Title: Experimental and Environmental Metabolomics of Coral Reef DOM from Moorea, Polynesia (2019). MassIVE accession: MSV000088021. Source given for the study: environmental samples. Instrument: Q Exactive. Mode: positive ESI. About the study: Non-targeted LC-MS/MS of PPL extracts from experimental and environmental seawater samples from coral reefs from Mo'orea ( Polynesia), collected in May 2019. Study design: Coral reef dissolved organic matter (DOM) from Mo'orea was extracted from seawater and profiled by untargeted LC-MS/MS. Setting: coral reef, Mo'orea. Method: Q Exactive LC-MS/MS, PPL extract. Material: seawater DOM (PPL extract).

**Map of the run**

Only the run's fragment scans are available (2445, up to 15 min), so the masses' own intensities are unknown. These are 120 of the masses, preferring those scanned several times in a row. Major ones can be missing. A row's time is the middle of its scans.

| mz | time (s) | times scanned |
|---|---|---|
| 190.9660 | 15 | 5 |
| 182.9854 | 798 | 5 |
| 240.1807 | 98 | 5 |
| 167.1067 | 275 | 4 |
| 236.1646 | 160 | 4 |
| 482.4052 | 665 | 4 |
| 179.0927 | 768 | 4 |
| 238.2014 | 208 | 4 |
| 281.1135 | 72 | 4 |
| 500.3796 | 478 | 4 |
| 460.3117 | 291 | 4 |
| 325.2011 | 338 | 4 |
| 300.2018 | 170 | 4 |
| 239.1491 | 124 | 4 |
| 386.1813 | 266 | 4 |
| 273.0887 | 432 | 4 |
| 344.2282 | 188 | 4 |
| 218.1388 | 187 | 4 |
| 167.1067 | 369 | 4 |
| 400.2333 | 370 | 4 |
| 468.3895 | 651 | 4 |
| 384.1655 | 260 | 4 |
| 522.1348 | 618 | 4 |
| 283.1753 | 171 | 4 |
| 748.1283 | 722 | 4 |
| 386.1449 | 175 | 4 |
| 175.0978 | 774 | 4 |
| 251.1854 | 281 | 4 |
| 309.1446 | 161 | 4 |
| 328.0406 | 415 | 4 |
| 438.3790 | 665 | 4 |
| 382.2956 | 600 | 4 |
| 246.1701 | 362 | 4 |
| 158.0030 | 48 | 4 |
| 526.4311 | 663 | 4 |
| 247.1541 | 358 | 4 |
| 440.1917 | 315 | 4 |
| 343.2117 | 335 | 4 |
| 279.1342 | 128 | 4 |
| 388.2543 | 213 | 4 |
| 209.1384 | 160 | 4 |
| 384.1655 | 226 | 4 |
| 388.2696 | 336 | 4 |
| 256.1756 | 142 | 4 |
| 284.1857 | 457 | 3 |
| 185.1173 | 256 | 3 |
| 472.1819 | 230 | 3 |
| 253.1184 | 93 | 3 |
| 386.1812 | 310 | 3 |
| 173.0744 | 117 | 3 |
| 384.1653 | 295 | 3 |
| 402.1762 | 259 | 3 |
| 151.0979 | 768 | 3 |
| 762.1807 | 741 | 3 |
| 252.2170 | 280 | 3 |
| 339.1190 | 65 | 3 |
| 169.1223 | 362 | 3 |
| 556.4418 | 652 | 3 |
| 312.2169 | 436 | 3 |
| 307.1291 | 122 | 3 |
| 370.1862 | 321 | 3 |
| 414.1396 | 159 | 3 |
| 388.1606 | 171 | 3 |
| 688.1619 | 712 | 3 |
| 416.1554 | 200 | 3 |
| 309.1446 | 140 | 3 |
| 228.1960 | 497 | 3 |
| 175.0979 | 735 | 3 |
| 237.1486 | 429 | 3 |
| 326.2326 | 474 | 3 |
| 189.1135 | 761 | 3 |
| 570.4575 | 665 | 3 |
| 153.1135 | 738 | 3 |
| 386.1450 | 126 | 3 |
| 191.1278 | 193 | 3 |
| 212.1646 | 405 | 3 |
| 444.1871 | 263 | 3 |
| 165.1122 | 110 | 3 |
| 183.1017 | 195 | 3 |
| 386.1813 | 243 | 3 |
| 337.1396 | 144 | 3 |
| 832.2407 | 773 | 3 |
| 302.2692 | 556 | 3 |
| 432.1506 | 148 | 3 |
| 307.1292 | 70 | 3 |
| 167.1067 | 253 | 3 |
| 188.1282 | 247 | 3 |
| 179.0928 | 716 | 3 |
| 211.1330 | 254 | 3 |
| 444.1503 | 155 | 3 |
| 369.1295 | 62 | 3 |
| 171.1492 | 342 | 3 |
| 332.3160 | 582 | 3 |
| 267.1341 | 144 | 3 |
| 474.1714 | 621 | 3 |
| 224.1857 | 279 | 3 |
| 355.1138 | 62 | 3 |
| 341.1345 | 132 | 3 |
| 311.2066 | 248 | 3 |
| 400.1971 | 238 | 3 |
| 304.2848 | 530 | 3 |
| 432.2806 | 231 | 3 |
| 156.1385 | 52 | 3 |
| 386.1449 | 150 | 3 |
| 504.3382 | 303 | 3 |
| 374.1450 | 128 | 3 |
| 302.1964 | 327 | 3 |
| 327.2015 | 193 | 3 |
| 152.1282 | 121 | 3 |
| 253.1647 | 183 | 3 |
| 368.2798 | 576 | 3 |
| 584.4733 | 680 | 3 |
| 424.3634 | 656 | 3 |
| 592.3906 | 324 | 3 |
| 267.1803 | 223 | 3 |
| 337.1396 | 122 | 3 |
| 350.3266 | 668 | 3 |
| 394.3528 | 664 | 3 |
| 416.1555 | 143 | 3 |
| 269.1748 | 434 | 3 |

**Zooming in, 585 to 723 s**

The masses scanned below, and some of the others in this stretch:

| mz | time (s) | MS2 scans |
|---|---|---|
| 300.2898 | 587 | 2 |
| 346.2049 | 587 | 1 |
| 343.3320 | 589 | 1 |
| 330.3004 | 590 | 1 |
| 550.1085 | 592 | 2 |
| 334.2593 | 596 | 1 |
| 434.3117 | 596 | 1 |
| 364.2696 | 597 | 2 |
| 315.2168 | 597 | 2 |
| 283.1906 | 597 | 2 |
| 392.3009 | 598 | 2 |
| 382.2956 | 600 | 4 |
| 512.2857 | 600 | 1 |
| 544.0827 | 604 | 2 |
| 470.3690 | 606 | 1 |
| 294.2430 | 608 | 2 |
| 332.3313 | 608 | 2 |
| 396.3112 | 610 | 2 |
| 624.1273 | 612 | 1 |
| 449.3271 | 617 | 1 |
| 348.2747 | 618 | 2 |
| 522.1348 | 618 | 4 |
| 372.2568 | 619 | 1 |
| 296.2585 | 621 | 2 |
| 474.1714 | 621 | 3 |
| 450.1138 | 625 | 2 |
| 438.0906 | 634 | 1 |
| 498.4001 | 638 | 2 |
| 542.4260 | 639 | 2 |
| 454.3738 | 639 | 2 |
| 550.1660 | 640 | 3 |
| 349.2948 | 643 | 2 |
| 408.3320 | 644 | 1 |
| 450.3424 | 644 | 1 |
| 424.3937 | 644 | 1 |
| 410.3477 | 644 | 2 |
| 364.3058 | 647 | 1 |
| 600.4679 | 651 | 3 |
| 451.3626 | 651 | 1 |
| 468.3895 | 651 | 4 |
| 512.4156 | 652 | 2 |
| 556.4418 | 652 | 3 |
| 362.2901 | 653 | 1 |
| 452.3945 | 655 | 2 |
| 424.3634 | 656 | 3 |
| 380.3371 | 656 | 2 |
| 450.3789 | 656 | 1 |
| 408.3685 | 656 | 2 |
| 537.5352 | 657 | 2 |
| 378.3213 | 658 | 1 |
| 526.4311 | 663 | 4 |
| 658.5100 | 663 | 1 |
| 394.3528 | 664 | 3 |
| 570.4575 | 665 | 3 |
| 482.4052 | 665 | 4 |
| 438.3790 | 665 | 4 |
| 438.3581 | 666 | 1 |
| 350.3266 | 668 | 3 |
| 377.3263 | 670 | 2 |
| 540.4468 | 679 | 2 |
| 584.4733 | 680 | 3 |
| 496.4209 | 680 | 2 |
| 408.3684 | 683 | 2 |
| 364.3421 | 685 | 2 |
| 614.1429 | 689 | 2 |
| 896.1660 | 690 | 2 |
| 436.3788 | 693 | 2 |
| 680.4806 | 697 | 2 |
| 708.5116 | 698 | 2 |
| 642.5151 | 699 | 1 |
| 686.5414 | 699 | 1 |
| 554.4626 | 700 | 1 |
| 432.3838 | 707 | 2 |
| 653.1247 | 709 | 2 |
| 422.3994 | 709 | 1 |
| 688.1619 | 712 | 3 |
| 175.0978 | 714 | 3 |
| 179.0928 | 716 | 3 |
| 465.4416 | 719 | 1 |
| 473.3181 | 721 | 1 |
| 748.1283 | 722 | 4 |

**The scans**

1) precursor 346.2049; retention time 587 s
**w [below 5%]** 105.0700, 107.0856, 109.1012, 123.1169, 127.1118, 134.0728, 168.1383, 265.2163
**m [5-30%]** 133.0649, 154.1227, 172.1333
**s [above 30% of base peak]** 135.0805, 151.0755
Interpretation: Formula only (level 4): C17H31NO4S, [M+H]+.
Assigned peaks: 172.1333 C9H18NO2+; 154.1227 C9H16NO+; 151.0755 C9H11O2+; 135.0805 C9H11O+; 133.0649 C9H9O+; 127.1118 C8H15O+; 123.1169 C9H15+

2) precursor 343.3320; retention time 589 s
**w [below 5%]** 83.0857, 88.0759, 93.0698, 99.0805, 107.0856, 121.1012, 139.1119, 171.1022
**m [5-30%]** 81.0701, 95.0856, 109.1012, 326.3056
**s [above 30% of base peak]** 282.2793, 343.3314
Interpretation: Likely formula C20H42N2O2 ([M+H]+, ion C20H43N2O2+). Estimated probability 0.97.
Assigned peaks: 343.3314 C20H43N2O2+ precursor; 326.3056 C20H40NO2+ loss of NH3; 282.2793 C18H36NO+ loss of C2H7NO; 109.1012 C8H13+; 107.0856 C8H11+; 95.0856 C7H11+; 81.0701 C6H9+

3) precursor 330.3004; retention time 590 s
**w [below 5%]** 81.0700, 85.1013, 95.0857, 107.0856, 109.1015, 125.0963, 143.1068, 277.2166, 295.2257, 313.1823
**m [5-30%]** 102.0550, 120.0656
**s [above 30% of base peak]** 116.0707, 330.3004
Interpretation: The ion is C19H40NO3+. Estimated probability 0.96.
Assigned peaks: 330.3004 C19H40NO3+ precursor; 143.1068 C8H15O2+; 125.0963 C8H13O+; 120.0656 C4H10NO3+; 116.0707 C5H10NO2+; 109.1015 C8H13+; 107.0856 C8H11+; 102.0550 C4H8NO2+; 95.0857 C7H11+; 85.1013 C6H13+; 81.0700 C6H9+

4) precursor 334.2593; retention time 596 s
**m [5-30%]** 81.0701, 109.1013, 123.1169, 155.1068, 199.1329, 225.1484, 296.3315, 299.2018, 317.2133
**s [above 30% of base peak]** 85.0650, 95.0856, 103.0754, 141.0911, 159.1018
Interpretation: The ion is C17H36NO5+. This ion alone may not settle the call. Estimated probability 0.91.
Assigned peaks: 159.1018 C8H15O3+; 155.1068 C9H15O2+; 141.0911 C8H13O2+; 123.1169 C9H15+; 109.1013 C8H13+; 103.0754 C5H11O2+; 95.0856 C7H11+; 85.0650 C5H9O+; 81.0701 C6H9+

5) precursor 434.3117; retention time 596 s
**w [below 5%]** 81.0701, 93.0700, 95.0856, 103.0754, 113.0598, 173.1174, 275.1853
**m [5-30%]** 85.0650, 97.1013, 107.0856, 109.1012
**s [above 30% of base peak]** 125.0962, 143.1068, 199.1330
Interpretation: Likely formula C22H40O7 ([M+NH4]+, ion C22H44NO7+). Estimated probability 0.90.
Assigned peaks: 199.1330 C11H19O3+; 143.1068 C8H15O2+; 125.0962 C8H13O+; 113.0598 C6H9O2+; 109.1012 C8H13+; 107.0856 C8H11+; 103.0754 C5H11O2+; 97.1013 C7H13+; 95.0856 C7H11+; 85.0650 C5H9O+; 81.0701 C6H9+

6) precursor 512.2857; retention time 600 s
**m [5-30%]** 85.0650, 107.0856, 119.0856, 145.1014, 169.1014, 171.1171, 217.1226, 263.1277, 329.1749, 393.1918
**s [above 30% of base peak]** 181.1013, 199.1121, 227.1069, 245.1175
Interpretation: Likely formula C26H38O9 ([M+NH4]+, ion C26H42NO9+). Estimated probability 1.00.
Assigned peaks: 393.1918 C21H29O7+; 263.1277 C15H19O4+; 245.1175 C15H17O3+; 227.1069 C15H15O2+; 217.1226 C14H17O2+; 199.1121 C14H15O+; 181.1013 C14H13+; 171.1171 C13H15+; 169.1014 C13H13+; 145.1014 C11H13+; 119.0856 C9H11+; 107.0856 C8H11+; 85.0650 C5H9O+

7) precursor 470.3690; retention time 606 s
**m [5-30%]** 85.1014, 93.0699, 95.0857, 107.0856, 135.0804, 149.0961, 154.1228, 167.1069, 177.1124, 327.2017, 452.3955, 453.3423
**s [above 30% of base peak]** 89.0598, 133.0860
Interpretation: The ion is C23H52NO8+. Estimated probability 1.00.
Assigned peaks: 453.3423 C23H49O8+ loss of NH3; 327.2017 C14H31O8+; 177.1124 C8H17O4+; 167.1069 C10H15O2+; 154.1228 C9H16NO+; 149.0961 C10H13O+; 135.0804 C9H11O+; 133.0860 C6H13O3+; 107.0856 C8H11+; 95.0857 C7H11+; 93.0699 C7H9+; 89.0598 C4H9O2+; 85.1014 C6H13+

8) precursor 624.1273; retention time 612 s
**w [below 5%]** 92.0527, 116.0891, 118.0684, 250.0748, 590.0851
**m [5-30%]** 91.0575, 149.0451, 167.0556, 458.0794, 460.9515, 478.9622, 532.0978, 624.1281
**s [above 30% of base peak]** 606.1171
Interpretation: Formula only (level 4): C28H20F3N7O5S, [M+H]+.
Assigned peaks: 624.1281 C28H21F3N7O5S+ precursor; 606.1171 C28H19F3N7O4S+ loss of H2O; 118.0684 C5H12NS+; 92.0527 C3H10NS+; 91.0575 C4H11S+

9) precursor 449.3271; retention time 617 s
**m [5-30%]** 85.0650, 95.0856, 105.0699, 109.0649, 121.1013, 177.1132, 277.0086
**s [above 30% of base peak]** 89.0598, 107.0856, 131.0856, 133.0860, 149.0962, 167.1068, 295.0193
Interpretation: Small ions: 167.1068 C10H15O2+, 149.0962 C10H13O+, 133.0860 C6H13O3+, 131.0856 C10H11+, 121.1013 C9H13+, 109.0649 C7H9O+, 107.0856 C8H11+, 105.0699 C8H9+, 95.0856 C7H11+, 89.0598 C4H9O2+, 85.0650 C5H9O+. Commonly read as 133.0860 (polyethylene glycol unit), 89.0598 (polyethylene glycol unit), though other structures fit.

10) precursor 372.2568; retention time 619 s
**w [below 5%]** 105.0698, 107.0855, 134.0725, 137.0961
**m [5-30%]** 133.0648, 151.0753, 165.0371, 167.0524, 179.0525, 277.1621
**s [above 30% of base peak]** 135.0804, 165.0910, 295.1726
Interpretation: Ion formula probably C20H38NO3S+. Estimated probability 0.55.
Assigned peaks: 295.1726 C17H27O2S+; 277.1621 C17H25OS+; 179.0525 C10H11OS+; 167.0524 C9H11OS+; 165.0910 C10H13O2+; 165.0371 C9H9OS+; 151.0753 C9H11O2+; 135.0804 C9H11O+; 133.0648 C9H9O+

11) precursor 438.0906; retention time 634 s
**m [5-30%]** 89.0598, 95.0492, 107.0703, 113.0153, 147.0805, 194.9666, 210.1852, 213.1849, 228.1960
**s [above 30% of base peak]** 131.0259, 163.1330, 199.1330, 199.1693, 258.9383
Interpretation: Small ions: 163.1330 C8H19O3+, 107.0703 C4H11O3+, 95.0492 C6H7O+, 89.0598 C4H9O2+. Commonly read as 89.0598 (polyethylene glycol unit), though other structures fit.

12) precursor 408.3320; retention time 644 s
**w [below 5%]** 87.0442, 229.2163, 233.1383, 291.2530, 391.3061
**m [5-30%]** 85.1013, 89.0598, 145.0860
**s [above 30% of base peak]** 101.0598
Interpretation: Likely formula C21H42O6 ([M+NH4]+, ion C21H46NO6+). Estimated probability 0.98.
Assigned peaks: 145.0860 C7H13O3+; 101.0598 C5H9O2+; 85.1013 C6H13+

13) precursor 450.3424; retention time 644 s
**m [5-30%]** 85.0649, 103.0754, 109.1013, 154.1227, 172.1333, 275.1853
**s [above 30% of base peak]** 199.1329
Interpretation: Ion formula probably C23H48NO7+. Estimated probability 0.81.
Assigned peaks: 275.1853 C14H27O5+; 199.1329 C11H19O3+; 172.1333 C9H18NO2+; 154.1227 C9H16NO+; 109.1013 C8H13+; 103.0754 C5H11O2+; 85.0649 C5H9O+

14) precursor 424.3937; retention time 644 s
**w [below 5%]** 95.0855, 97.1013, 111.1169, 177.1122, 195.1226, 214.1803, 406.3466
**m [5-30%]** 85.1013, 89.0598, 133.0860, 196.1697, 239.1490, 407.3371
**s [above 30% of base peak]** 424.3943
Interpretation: Small ions: 133.0860 C6H13O3+, 95.0855 C7H11+, 89.0598 C4H9O2+, 85.1013 C6H13+. Commonly read as 133.0860 (polyethylene glycol unit), 89.0598 (polyethylene glycol unit), though other structures fit.

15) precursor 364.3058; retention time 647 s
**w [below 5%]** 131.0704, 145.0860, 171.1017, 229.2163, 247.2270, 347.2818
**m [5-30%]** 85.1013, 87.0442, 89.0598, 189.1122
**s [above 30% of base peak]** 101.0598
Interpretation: Likely formula C19H38O5 ([M+NH4]+, ion C19H42NO5+). Estimated probability 0.96.
Assigned peaks: 229.2163 C14H29O2+; 189.1122 C9H17O4+; 101.0598 C5H9O2+; 87.0442 C4H7O2+; 85.1013 C6H13+

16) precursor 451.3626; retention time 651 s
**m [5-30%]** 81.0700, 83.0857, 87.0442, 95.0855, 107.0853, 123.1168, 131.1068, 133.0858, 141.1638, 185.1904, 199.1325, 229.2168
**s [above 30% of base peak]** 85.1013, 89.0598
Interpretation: Likely formula C24H50O7 ([M+H]+, ion C24H51O7+). Estimated probability 0.96.
Assigned peaks: 229.2168 C14H29O2+; 199.1325 C11H19O3+; 185.1904 C12H25O+; 141.1638 C10H21+; 131.1068 C7H15O2+; 123.1168 C9H15+; 107.0853 C8H11+; 95.0855 C7H11+; 87.0442 C4H7O2+; 85.1013 C6H13+; 83.0857 C6H11+; 81.0700 C6H9+

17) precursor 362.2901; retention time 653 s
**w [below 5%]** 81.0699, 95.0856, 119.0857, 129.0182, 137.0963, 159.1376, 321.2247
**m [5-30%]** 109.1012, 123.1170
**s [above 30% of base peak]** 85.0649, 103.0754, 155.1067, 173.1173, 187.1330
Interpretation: Likely formula C19H36O5 ([M+NH4]+, ion C19H40NO5+). Estimated probability 0.84.
Assigned peaks: 187.1330 C10H19O3+; 173.1173 C9H17O3+; 155.1067 C9H15O2+; 123.1170 C9H15+; 109.1012 C8H13+; 103.0754 C5H11O2+; 85.0649 C5H9O+

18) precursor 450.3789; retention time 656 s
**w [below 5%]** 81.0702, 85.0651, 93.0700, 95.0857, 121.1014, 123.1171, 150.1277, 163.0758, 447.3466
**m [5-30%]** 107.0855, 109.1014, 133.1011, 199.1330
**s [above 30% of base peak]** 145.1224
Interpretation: Ion formula probably C24H52NO6+. This ion alone may not settle the call. Estimated probability 0.86.
Assigned peaks: 199.1330 C11H19O3+; 150.1277 C10H16N+; 145.1224 C8H17O2+; 133.1011 C10H13+; 109.1014 C8H13+; 107.0855 C8H11+

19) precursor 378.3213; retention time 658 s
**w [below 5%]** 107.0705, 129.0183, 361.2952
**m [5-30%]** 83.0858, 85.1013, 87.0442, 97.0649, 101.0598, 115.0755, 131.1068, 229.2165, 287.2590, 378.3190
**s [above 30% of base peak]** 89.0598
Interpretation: Likely formula C20H40O5 ([M+NH4]+, ion C20H44NO5+). Estimated probability 0.86.
Assigned peaks: 378.3190 C20H44NO5+ precursor; 361.2952 C20H41O5+ loss of NH3; 287.2590 C17H35O3+ loss of C3H9NO2; 229.2165 C14H29O2+; 131.1068 C7H15O2+; 115.0755 C6H11O2+; 101.0598 C5H9O2+; 97.0649 C6H9O+; 87.0442 C4H7O2+; 85.1013 C6H13+; 83.0858 C6H11+

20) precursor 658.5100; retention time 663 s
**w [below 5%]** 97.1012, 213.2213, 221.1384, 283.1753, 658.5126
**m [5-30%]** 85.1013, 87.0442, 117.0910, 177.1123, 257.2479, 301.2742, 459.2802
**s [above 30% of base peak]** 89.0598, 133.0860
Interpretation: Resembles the [M+NH4]+ spectrum of Polidocanol (CCCCCCCCCCCCOCCOCCOCCOCCOCCOCCOCCOCCOCCO, m/z 600.4681); the precursor differs by +C3H6O. Likely C33H68O11, observed as [M+NH4]+. Treat the relationship as a lead only.
Assigned peaks: 658.5126 C33H72NO11+ precursor; 301.2742 C18H37O3+; 283.1753 C12H27O7+; 257.2479 C16H33O2+; 221.1384 C10H21O5+; 213.2213 C14H29O+; 177.1123 C8H17O4+; 133.0860 C6H13O3+; 117.0910 C6H13O2+; 97.1012 C7H13+; 89.0598 C4H9O2+; 87.0442 C4H7O2+; 85.1013 C6H13+

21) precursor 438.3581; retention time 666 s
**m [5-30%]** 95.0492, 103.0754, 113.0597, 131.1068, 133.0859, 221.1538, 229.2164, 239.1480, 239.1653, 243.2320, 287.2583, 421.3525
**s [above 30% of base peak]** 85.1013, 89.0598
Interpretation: The ion is C26H48NO4+. This ion alone may not settle the call. Estimated probability 0.93.
Assigned peaks: 287.2583 C17H35O3+; 243.2320 C15H31O2+; 239.1653 C14H23O3+; 229.2164 C14H29O2+; 221.1538 C14H21O2+; 131.1068 C7H15O2+; 113.0597 C6H9O2+; 103.0754 C5H11O2+; 95.0492 C6H7O+; 85.1013 C6H13+

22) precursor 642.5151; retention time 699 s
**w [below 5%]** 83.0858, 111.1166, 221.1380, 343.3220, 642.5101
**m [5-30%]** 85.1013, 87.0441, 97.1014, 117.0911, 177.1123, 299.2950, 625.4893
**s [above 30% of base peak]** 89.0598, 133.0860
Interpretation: [M+NH4]+ of C33H68O10; a weak lead is CCCCCCCCCCCCCCCOCCOCCOCCOCCOCCOCCOCCOCCOCCO or something close to it. Estimated probability 0.51.
Assigned peaks: 642.5101 C33H72NO10+ precursor; 625.4893 C33H69O10+ loss of NH3; 299.2950 C19H39O2+; 177.1123 C8H17O4+; 133.0860 C6H13O3+; 117.0911 C6H13O2+; 111.1166 C8H15+; 97.1014 C7H13+; 89.0598 C4H9O2+; 87.0441 C4H7O2+; 85.1013 C6H13+; 83.0858 C6H11+

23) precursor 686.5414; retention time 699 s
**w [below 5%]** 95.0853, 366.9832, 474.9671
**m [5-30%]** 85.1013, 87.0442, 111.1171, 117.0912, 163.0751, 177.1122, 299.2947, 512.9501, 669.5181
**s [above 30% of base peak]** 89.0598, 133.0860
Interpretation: [M+NH4]+ of C35H72O11; a weak lead is CCCCCCCCCCCCCCCOCCOCCOCCOCCOCCOCCOCCOCCOCCOCCO or something close to it. Estimated probability 0.61.
Assigned peaks: 299.2947 C19H39O2+; 177.1122 C8H17O4+; 163.0751 C10H11O2+; 133.0860 C6H13O3+; 117.0912 C6H13O2+; 111.1171 C8H15+; 95.0853 C7H11+; 89.0598 C4H9O2+; 87.0442 C4H7O2+; 85.1013 C6H13+

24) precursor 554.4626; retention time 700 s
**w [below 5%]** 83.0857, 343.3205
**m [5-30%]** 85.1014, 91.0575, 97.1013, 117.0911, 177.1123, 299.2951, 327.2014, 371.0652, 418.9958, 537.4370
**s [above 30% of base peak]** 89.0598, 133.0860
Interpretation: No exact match. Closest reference: Polidocanol, CCCCCCCCCCCCOCCOCCOCCOCCOCCOCCOCCOCCOCCO ([M+NH4]+ 600.4681), shifted by -46.0055 (-CH2O2). Ion C29H64NO8+, neutral C29H60O8. The link is tentative.
Assigned peaks: 537.4370 C29H61O8+ loss of NH3; 327.2014 C14H31O8+; 117.0911 C6H13O2+; 97.1013 C7H13+; 85.1014 C6H13+; 83.0857 C6H11+

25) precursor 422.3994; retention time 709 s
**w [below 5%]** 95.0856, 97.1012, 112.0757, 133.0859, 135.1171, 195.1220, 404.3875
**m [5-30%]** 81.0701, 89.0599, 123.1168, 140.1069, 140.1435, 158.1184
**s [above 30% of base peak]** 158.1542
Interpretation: The ion is C27H52NO2+. Estimated probability 1.00.
Assigned peaks: 158.1542 C9H20NO+; 158.1184 C8H16NO2+; 140.1435 C9H18N+; 140.1069 C8H14NO+; 123.1168 C9H15+; 112.0757 C6H10NO+; 95.0856 C7H11+; 81.0701 C6H9+

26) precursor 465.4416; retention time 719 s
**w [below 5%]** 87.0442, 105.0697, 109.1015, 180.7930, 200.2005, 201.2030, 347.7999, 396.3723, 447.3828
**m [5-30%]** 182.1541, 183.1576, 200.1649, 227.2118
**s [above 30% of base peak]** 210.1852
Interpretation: The ion is C29H57N2O2+. Estimated probability 0.96.
Assigned peaks: 227.2118 C13H27N2O+; 210.1852 C13H24NO+; 200.1649 C11H22NO2+; 182.1541 C11H20NO+; 87.0442 C4H7O2+

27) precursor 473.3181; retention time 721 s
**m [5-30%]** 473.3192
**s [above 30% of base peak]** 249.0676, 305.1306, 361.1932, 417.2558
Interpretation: Likely formula C29H45O3P ([M+H]+, ion C29H46O3P+). Estimated probability 0.92.
Assigned peaks: 473.3192 C29H46O3P+ precursor; 417.2558 C25H38O3P+ loss of C4H8; 361.1932 C21H30O3P+; 305.1306 C17H22O3P+; 249.0676 C13H14O3P+
Possible structures for C29H45O3P [M+H]+ (probability): CC(C)(C)c1ccc(OP(C)(=O)Oc2ccc(C(C)(C)C)cc2C(C)(C)C)c(C(C)(C)C)c1: 0.25; bis(2,4-ditert-butylphenyl) methyl phosphite, COP(Oc1ccc(C(C)(C)C)cc1C(C)(C)C)Oc1ccc(C(C)(C)C)cc1C(C)(C)C: 0.14; Cc1cc(C(C)(C)C)c(OP(O)Oc2ccc(C(C)(C)C)cc2C(C)(C)C)c(C(C)(C)C)c1: 0.11; none of these: 0.50

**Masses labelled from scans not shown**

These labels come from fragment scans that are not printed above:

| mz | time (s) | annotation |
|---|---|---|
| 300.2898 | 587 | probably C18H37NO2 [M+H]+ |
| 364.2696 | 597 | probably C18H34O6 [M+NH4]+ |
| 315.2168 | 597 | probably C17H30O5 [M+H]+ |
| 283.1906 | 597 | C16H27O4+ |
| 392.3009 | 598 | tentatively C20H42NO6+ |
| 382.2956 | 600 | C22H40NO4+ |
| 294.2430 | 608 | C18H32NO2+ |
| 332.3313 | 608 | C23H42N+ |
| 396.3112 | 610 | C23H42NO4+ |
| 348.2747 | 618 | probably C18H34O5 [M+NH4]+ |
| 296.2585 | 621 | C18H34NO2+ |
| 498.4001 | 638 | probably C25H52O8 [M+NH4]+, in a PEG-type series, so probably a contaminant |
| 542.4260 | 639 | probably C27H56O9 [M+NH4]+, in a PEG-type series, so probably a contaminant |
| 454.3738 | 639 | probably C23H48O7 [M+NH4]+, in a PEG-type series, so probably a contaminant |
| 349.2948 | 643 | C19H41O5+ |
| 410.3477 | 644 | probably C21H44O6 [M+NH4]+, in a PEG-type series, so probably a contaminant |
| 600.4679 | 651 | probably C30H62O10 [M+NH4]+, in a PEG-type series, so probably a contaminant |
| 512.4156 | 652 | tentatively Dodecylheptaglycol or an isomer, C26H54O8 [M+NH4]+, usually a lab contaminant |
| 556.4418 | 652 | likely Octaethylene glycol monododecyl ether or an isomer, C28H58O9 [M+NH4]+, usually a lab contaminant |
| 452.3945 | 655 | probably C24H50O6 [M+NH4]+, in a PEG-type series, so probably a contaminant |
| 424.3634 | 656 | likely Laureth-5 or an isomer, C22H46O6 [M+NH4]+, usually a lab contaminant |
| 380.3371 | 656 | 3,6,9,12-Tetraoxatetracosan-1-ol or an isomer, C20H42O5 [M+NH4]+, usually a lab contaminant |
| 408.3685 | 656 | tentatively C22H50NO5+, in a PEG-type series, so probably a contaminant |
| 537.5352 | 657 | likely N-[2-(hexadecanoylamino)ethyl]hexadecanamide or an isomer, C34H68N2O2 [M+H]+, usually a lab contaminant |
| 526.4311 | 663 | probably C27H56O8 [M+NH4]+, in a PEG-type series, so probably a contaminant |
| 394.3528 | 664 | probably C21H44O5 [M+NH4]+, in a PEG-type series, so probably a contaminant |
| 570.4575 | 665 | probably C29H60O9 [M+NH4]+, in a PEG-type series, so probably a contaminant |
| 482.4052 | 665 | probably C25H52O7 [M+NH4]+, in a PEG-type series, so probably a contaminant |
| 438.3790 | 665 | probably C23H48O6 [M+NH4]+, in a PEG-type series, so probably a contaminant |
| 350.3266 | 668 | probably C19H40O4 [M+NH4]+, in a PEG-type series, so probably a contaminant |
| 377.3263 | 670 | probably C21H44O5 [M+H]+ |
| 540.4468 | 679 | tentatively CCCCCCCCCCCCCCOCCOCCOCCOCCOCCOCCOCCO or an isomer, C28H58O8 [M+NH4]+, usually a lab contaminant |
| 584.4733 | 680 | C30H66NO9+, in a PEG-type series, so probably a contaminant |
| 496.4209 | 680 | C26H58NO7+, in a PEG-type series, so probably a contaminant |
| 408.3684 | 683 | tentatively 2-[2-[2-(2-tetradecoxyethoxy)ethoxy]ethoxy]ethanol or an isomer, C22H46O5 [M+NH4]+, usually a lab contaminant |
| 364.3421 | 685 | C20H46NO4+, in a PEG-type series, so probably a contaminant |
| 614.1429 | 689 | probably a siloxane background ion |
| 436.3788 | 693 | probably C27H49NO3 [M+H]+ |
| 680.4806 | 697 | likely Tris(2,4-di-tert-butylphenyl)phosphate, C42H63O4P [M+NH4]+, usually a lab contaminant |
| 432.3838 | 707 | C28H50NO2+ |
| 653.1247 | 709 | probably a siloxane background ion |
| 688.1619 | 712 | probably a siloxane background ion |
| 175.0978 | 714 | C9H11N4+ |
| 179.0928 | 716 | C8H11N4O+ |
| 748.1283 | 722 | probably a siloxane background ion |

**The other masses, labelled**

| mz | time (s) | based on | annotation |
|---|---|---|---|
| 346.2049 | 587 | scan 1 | probably C17H31NO4S [M+H]+ |
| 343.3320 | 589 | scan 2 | probably C20H42N2O2 [M+H]+ |
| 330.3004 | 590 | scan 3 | C19H40NO3+ |
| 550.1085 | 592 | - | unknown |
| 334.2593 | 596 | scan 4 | probably C17H36NO5+ |
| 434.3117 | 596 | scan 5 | probably C22H40O7 [M+NH4]+ |
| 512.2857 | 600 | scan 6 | probably C26H38O9 [M+NH4]+ |
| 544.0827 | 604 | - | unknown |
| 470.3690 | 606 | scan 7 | C23H52NO8+ |
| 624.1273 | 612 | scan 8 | probably C28H20F3N7O5S [M+H]+ |
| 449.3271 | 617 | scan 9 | unknown |
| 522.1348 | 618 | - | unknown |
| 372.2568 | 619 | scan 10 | tentatively C20H38NO3S+ |
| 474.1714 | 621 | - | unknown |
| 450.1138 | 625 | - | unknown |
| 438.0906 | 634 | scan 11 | unknown |
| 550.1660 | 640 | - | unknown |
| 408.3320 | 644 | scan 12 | probably C21H42O6 [M+NH4]+ |
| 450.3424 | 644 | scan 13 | tentatively C23H48NO7+ |
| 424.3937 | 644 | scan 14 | unknown |
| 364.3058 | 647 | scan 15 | probably C19H38O5 [M+NH4]+ |
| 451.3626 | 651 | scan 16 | probably C24H50O7 [M+H]+ |
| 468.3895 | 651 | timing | probably [M+NH4]+ of the molecule that gives 451.3626 (C24H50O7) |
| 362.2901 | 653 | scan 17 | probably C19H36O5 [M+NH4]+ |
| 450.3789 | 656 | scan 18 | tentatively C24H52NO6+ |
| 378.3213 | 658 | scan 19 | probably C20H40O5 [M+NH4]+ |
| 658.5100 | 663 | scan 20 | probably C33H68O11 [M+NH4]+ |
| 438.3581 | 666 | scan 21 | probably C26H48NO4+ |
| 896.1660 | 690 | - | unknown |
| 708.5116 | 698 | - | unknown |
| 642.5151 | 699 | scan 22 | tentatively CCCCCCCCCCCCCCCOCCOCCOCCOCCOCCOCCOCCOCCOCCO or an isomer, C33H68O10 [M+NH4]+, usually a lab contaminant |
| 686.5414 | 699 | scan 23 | tentatively CCCCCCCCCCCCCCCOCCOCCOCCOCCOCCOCCOCCOCCOCCOCCO or an isomer, C35H72O11 [M+NH4]+, usually a lab contaminant |
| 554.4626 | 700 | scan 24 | probably C29H60O8 [M+NH4]+, in a PEG-type series, so probably a contaminant |
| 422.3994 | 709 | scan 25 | C27H52NO2+ |
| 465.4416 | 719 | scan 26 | C29H57N2O2+ |
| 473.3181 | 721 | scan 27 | probably C29H45O3P [M+H]+ |

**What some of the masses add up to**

- At 651 s, 2 masses probably come from one molecule, C24H50O7: 451.3626 [M+H]+ and 468.3895 [M+NH4]+.